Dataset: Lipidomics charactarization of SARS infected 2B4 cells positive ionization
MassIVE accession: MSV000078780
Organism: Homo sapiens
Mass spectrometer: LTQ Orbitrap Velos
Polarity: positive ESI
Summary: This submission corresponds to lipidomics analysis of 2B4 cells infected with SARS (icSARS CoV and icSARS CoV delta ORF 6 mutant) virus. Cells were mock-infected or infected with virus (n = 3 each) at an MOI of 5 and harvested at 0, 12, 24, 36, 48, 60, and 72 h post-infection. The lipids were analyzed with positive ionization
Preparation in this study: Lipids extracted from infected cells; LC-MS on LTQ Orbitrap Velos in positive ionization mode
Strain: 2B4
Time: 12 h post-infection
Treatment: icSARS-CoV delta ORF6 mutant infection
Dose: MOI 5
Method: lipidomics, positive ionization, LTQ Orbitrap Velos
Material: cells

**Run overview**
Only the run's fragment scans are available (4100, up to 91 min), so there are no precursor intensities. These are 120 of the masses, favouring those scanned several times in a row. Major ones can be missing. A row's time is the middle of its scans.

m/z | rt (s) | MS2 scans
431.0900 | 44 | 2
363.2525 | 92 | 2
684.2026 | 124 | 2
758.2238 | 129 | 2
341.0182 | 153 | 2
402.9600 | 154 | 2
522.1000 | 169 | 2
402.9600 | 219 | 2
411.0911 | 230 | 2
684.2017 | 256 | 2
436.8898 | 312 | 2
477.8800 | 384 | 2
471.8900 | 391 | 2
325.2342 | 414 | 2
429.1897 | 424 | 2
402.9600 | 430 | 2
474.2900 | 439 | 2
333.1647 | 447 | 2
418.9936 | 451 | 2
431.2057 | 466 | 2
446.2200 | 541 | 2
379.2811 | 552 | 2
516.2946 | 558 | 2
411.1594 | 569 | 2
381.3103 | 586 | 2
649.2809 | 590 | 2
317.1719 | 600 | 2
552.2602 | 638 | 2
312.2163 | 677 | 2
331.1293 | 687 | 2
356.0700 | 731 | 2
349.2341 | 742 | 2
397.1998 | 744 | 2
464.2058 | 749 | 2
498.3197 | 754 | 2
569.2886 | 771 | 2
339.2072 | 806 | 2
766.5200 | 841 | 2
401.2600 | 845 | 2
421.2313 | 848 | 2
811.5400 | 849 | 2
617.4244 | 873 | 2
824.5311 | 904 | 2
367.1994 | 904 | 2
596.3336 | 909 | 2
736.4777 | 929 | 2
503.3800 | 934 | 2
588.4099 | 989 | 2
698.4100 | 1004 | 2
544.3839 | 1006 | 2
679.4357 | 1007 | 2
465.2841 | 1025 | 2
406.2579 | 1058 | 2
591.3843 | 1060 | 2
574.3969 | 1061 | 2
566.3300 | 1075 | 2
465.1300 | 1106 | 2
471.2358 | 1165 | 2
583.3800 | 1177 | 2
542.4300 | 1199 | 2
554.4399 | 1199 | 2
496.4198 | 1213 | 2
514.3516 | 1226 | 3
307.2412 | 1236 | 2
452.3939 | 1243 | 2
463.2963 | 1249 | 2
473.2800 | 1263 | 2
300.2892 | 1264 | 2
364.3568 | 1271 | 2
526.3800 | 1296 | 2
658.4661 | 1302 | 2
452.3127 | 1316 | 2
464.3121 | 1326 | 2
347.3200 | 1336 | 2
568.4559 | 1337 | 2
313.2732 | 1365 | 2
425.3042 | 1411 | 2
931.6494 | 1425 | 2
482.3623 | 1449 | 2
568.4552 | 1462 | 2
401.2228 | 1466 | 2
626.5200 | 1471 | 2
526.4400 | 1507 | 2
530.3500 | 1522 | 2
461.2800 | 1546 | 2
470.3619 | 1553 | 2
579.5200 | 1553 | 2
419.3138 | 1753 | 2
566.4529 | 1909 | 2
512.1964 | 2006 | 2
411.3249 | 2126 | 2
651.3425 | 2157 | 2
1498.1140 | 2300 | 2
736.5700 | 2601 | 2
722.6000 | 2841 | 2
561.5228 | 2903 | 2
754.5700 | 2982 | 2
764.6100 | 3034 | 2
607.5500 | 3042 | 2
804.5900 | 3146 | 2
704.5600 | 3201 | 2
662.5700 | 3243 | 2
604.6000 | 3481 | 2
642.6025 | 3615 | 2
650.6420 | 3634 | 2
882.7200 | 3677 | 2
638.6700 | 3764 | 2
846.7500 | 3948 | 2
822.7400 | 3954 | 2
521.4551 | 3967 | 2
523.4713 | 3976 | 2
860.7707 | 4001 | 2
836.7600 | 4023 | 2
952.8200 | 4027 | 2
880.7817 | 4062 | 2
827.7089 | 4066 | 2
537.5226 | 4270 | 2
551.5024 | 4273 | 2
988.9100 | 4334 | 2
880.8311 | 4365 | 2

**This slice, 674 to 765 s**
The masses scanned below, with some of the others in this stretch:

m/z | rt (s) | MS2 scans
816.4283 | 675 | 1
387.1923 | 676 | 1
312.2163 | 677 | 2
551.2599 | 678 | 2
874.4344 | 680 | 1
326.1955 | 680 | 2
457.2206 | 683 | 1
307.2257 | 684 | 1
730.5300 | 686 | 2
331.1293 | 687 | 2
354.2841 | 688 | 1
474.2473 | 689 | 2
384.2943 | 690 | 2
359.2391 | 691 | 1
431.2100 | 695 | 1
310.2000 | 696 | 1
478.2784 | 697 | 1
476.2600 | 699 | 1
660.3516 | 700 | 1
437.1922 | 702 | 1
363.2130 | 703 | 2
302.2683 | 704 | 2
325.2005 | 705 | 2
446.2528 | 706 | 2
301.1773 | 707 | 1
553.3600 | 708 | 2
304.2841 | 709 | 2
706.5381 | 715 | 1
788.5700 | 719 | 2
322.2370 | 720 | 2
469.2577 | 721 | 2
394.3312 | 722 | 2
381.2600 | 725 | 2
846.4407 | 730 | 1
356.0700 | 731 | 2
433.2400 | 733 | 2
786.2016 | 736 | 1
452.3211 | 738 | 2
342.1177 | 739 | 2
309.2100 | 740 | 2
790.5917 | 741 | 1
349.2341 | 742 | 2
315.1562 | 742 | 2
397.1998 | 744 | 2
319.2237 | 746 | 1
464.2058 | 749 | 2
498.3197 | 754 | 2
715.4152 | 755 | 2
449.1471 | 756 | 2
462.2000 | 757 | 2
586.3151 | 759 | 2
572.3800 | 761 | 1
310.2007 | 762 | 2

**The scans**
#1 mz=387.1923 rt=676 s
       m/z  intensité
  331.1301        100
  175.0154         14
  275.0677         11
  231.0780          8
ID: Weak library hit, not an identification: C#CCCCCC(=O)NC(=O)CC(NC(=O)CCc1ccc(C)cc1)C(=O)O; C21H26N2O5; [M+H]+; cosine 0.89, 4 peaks. Formula candidates: C19H32O6P+, score 0.55; C24H28NaO3+, score 0.09. The first would be C19H31O6P as [M+H]+. Assuming C19H32O6P+: fragments: 331.1301 C15H24O6P+, 275.0677 C11H16O6P+, 231.0780 C10H16O4P+, 175.0154 C6H8O4P+. Precursor loses C4H8 to 331.1301.

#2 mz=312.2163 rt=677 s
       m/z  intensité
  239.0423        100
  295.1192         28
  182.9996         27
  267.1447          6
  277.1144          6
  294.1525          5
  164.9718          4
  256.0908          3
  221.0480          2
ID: Ion formula C17H30NO4+; adduct and structure open. A better scan would help confirm this. Some main peaks are unassigned, so the spectrum may be mixed.

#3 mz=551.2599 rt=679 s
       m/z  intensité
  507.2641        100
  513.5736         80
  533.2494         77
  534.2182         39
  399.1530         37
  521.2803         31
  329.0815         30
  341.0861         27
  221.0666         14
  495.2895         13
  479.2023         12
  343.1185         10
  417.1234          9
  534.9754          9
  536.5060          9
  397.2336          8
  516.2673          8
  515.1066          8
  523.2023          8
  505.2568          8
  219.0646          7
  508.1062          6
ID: Best ion formula, uncertain: C30H40NaO8+.

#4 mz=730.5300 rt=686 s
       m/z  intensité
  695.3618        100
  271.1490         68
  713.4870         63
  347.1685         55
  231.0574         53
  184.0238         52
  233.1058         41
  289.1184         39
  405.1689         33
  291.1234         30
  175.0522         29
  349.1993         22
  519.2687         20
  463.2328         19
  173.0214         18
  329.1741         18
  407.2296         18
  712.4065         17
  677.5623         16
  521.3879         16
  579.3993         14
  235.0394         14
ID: Best ion formula, uncertain: C36H76NO13+. A better scan would help confirm this.

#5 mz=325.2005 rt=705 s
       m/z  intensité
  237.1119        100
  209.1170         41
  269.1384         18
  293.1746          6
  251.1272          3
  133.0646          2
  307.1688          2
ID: Ion C18H29O5+, likely [M+H]+ of C18H28O5; structure open.
Assigned peaks:
  209.1170 C12H17O3+
  237.1119 C13H17O4+ (C5H12O lost)
  269.1384 C14H21O5+ (C4H8 lost)
  293.1746 C17H25O4+ (CH4O lost)

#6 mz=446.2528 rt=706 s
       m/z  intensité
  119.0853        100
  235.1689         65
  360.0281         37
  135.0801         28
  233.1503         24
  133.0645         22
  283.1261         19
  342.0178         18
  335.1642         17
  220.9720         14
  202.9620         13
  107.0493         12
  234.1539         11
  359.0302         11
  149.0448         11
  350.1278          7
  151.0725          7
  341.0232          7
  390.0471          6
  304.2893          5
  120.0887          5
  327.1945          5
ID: Ion C25H36NO6+, likely [M+NH4]+ of C25H32O6; structure open. A better scan would help confirm this.
Assigned peaks:
  107.0493 C7H7O+
  119.0853 C9H11+
  133.0645 C9H9O+
  135.0801 C9H11O+
  149.0448 C5H9O5+
  235.1689 C15H23O2+
  327.1945 C21H27O3+
  335.1642 C22H23O3+

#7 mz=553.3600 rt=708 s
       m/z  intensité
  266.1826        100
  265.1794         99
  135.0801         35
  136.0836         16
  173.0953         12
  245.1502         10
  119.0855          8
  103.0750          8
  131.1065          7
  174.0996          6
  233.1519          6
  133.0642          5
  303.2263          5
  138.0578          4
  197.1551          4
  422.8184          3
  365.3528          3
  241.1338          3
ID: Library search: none. No formula scored well. Fragments with one fitting formula: 131.1065 C7H15O2+, 119.0855 C9H11+.

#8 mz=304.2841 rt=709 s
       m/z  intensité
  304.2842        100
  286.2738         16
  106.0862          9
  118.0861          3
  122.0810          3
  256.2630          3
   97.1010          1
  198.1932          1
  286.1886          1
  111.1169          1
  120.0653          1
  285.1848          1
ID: [M+H]+ of C17H37NO3; a weak lead is N,N-bis(2-hydroxyethyl)tridecan-1-amine oxide, CCCCCCCCCCCCC[N+]([O-])(CCO)CCO or something close to it.
Assigned peaks:
  97.1010 C7H13+
  106.0862 C4H12NO2+
  111.1169 C8H15+
  118.0861 C5H12NO2+
  120.0653 C4H10NO3+
  122.0810 C4H12NO3+
  256.2630 C16H34NO+ (CH4O2 lost)
  286.2738 C17H36NO2+ (H2O lost)
  304.2842 precursor

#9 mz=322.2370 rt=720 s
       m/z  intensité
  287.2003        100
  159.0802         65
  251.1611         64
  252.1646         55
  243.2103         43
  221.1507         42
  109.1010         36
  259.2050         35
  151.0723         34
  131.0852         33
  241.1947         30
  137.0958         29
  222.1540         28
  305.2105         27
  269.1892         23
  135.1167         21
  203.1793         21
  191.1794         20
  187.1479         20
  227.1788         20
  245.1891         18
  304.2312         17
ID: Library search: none. No formula scored well. Precursor loses NH3 to 305.2105, H2O + NH3 to 287.2003. Fragments with one fitting formula: 135.1167 C10H15+, 131.0852 C10H11+, 109.1010 C8H13+.

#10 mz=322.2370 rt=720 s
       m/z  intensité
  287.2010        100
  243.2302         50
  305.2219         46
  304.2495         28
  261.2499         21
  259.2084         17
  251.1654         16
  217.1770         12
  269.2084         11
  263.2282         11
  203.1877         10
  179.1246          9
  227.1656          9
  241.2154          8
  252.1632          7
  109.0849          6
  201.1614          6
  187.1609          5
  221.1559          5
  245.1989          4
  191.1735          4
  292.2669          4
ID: Ion formula C19H32NO3+; adduct and structure open.

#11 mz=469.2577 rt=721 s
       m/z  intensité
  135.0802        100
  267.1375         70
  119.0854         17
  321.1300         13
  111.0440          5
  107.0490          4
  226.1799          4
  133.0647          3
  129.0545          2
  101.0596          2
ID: Best ion formula, uncertain: C28H37O6+. A better scan would help confirm this.
Assigned peaks:
  107.0490 C7H7O+
  111.0440 C6H7O2+
  119.0854 C9H11+
  135.0802 C9H11O+
  267.1375 C18H19O2+

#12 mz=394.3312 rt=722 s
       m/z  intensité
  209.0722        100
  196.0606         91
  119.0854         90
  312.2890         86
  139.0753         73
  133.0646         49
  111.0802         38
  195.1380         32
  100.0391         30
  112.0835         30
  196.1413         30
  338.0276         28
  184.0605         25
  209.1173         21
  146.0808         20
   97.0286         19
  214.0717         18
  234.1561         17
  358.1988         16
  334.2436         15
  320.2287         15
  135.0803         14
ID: Best ion formula, uncertain: C24H44NO3+.

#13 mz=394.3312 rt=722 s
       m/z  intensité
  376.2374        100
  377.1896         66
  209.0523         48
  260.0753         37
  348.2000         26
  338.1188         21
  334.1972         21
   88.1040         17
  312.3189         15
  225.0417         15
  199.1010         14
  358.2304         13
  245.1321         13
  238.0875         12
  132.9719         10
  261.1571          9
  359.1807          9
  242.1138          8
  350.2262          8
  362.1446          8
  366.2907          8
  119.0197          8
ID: Best ion formula, uncertain: C24H44NO3+. Some main peaks are unassigned, so the spectrum may be mixed.

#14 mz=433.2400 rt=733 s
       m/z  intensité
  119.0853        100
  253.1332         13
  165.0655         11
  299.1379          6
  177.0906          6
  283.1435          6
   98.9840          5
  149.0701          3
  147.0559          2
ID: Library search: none. No formula scored well. Fragments with one fitting formula: 119.0853 C9H11+.

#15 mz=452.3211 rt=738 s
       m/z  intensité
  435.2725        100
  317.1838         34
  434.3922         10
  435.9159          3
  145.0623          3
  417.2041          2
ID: Ion formula C22H46NO8+; adduct and structure open. A better scan would help confirm this. Some main peaks are unassigned, so the spectrum may be mixed.

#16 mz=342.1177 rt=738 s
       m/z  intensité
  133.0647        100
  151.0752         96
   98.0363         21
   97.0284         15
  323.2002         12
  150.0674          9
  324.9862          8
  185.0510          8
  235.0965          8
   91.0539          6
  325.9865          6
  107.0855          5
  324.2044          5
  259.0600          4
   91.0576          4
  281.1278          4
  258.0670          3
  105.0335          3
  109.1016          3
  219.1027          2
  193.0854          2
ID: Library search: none. Formula candidates: C15H20NO8+, score 0.51; C16H24NO3S2+, score 0.13. The first would be C15H16O8 as [M+NH4]+. Assuming C15H20NO8+: fragment formulas: 235.0965 C13H15O4+, 151.0752 C9H11O2+, 133.0647 C9H9O+, 107.0855 C8H11+, 97.0284 C5H5O2+, 91.0539 C7H7+.

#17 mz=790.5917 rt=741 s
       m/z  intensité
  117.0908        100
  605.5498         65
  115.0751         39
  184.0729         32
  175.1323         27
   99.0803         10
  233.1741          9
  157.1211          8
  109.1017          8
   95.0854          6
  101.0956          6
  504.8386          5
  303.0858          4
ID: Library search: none. No formula scored well. Fragments with one fitting formula: 109.1017 C8H13+, 99.0803 C6H11O+, 95.0854 C7H11+.

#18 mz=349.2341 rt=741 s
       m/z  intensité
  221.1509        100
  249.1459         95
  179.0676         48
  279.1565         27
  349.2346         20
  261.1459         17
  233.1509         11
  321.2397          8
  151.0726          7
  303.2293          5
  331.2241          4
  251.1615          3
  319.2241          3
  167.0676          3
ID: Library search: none. Formula candidates: C19H34NaO4+, score 0.30.

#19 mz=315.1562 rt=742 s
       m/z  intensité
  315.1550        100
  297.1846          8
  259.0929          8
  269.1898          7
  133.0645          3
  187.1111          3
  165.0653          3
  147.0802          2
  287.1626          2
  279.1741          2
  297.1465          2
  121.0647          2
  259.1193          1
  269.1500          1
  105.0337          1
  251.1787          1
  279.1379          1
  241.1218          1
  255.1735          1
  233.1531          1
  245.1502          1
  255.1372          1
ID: Best ion formula, uncertain: C17H24NaO4+. This ion alone may not settle the call.
Assigned peaks:
  105.0337 C7H5O+
  121.0647 C8H9O+
  133.0645 C9H9O+
  147.0802 C10H11O+
  187.1111 C13H15O+
  233.1531 C15H21O2+ (C2H3NaO2 lost)
  241.1218 C16H17O2+
  245.1502 C14H22NaO2+ (C3H2O2 lost)
  255.1372 C17H19O2+
  259.0929 C13H16NaO4+ (C4H8 lost)
  269.1500 C16H22NaO2+ (CH2O2 lost)
  287.1626 C16H24NaO3+ (CO lost)
  297.1465 C17H22NaO3+ (H2O lost)
  315.1550 precursor

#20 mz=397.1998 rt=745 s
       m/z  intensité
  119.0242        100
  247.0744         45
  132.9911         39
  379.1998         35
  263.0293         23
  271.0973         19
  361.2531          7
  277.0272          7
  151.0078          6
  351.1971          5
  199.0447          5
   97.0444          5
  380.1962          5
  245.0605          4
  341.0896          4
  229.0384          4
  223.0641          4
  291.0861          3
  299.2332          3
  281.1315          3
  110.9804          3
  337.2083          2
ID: Best ion formula, uncertain: C24H29O5+. A better scan would help confirm this. Some main peaks are unassigned, so the spectrum may be mixed.

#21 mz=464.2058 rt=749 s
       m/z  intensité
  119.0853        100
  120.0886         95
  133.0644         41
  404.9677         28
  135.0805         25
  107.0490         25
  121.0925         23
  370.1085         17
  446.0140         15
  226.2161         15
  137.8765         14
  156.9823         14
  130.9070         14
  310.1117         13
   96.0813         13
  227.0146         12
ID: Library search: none. No formula scored well. Fragments with one fitting formula: 135.0805 C9H11O+, 119.0853 C9H11+, 107.0490 C7H7O+, 96.0813 C6H10N+.

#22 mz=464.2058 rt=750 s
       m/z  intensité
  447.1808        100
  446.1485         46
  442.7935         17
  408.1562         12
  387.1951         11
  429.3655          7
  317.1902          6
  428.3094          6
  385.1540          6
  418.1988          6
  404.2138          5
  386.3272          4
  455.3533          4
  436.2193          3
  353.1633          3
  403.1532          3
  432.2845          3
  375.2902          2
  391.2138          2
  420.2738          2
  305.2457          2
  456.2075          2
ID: Best ion formula, uncertain: C27H30NO6+.
Assigned peaks:
  317.1902 C23H25O+
  387.1951 C26H27O3+ (CH3NO3 lost)
  408.1562 C24H24O6+•
  418.1988 C26H28NO4+ (CH2O2 lost)
  447.1808 C27H27O6+ (NH3 lost)

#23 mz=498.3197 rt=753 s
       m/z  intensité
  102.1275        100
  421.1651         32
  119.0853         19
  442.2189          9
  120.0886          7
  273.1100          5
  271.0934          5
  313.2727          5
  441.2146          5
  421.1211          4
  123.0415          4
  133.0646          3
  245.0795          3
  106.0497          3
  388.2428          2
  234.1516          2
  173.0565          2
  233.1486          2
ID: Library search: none. No formula scored well. Fragments with one fitting formula: 119.0853 C9H11+, 102.1275 C6H16N+.

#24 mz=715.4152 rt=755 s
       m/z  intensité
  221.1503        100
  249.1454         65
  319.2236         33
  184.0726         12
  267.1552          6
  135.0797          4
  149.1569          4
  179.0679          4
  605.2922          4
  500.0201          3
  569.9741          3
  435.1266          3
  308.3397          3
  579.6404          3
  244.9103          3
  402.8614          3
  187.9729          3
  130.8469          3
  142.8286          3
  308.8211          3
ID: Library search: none. Formula candidates: C42H60NaO8+, score 0.13; C39H59N2O10+, score 0.10.

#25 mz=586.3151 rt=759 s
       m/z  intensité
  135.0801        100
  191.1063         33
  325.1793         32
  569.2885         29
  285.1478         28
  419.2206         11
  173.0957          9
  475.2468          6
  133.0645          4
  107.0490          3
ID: [M+NH4]+ of C36H40O6; a weak lead is CC(C)(c1ccc(O)cc1)c1ccc(OCC(O)COc2ccc(C(C)(C)c3ccc(OCC4CO4)cc3)cc2)cc1 or something close to it. Class: Benzene and substituted derivatives.
Assigned peaks:
  135.0801 C9H11O+
  173.0957 C12H13O+
  191.1063 C12H15O2+
  285.1478 C18H21O3+
  325.1793 C21H25O3+
  419.2206 C27H31O4+
  475.2468 C30H35O5+
  569.2885 C36H41O6+ (NH3 lost)
Possible structures for C36H40O6 [M+NH4]+ (probability):
  CC(C)(c1ccc(O)cc1)c1ccc(OCC(O)COc2ccc(C(C)(C)c3ccc(OCC4CO4)cc3)cc2)cc1 0.22
  CC1(C)c2ccc(cc2)OCC(O)COc2ccc(cc2)C(C)(C)c2ccc(cc2)OCC(O)COc2ccc1cc2 0.22
  something else 0.56

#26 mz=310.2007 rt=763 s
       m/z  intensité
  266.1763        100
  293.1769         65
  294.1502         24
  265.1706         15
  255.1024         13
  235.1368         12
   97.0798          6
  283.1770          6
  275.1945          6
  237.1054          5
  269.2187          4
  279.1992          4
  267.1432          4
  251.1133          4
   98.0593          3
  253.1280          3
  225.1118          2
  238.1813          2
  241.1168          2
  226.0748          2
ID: Ion formula C17H28NO4+; adduct and structure open. A better scan would help confirm this.

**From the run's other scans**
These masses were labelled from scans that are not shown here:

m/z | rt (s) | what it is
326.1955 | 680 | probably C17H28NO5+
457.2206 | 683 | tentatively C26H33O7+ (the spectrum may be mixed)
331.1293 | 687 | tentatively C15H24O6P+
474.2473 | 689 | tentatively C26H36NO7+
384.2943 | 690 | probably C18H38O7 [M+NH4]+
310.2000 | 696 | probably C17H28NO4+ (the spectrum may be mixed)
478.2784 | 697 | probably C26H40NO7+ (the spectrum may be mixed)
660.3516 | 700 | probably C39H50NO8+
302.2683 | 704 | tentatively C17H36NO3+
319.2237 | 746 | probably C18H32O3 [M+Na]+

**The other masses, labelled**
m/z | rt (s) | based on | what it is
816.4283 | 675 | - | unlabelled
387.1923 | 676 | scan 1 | unlabelled
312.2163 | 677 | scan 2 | probably C17H30NO4+ (the spectrum may be mixed)
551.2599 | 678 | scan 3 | tentatively C30H40NaO8+
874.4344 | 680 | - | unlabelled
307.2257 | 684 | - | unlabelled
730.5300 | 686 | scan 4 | tentatively C36H76NO13+
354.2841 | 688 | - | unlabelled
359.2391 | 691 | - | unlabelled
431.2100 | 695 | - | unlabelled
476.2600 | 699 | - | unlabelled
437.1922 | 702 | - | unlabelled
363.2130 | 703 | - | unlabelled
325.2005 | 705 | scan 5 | probably C18H28O5 [M+H]+
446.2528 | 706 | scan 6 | probably C25H32O6 [M+NH4]+
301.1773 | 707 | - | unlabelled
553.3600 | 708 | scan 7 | unlabelled
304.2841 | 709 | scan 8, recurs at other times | tentatively N,N-bis(2-hydroxyethyl)tridecan-1-amine oxide or an isomer, C17H37NO3 [M+H]+, usually a lab contaminant (perhaps background, or a peak's tail)
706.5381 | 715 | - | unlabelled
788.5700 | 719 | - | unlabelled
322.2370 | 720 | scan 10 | probably C19H32NO3+
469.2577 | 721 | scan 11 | tentatively C28H37O6+
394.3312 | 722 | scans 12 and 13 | tentatively C24H44NO3+
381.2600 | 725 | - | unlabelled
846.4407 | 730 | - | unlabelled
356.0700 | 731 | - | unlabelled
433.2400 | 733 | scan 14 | unlabelled
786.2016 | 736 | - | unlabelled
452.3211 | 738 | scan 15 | probably C22H46NO8+ (the spectrum may be mixed)
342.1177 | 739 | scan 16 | unlabelled
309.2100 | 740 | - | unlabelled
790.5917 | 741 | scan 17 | unlabelled
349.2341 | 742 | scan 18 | unlabelled
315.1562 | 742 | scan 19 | tentatively C17H24NaO4+
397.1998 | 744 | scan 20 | tentatively C24H29O5+ (the spectrum may be mixed)
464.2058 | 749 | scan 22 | tentatively C27H30NO6+
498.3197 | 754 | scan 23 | unlabelled
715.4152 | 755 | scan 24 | unlabelled
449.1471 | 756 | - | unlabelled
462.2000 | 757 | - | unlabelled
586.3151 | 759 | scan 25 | tentatively CC(C)(c1ccc(O)cc1)c1ccc(OCC(O)COc2ccc(C(C)(C)c3ccc(OCC4CO4)cc3)cc2)cc1 or an isomer, C36H40O6 [M+NH4]+, usually a lab contaminant
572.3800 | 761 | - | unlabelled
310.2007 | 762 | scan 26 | probably C17H28NO4+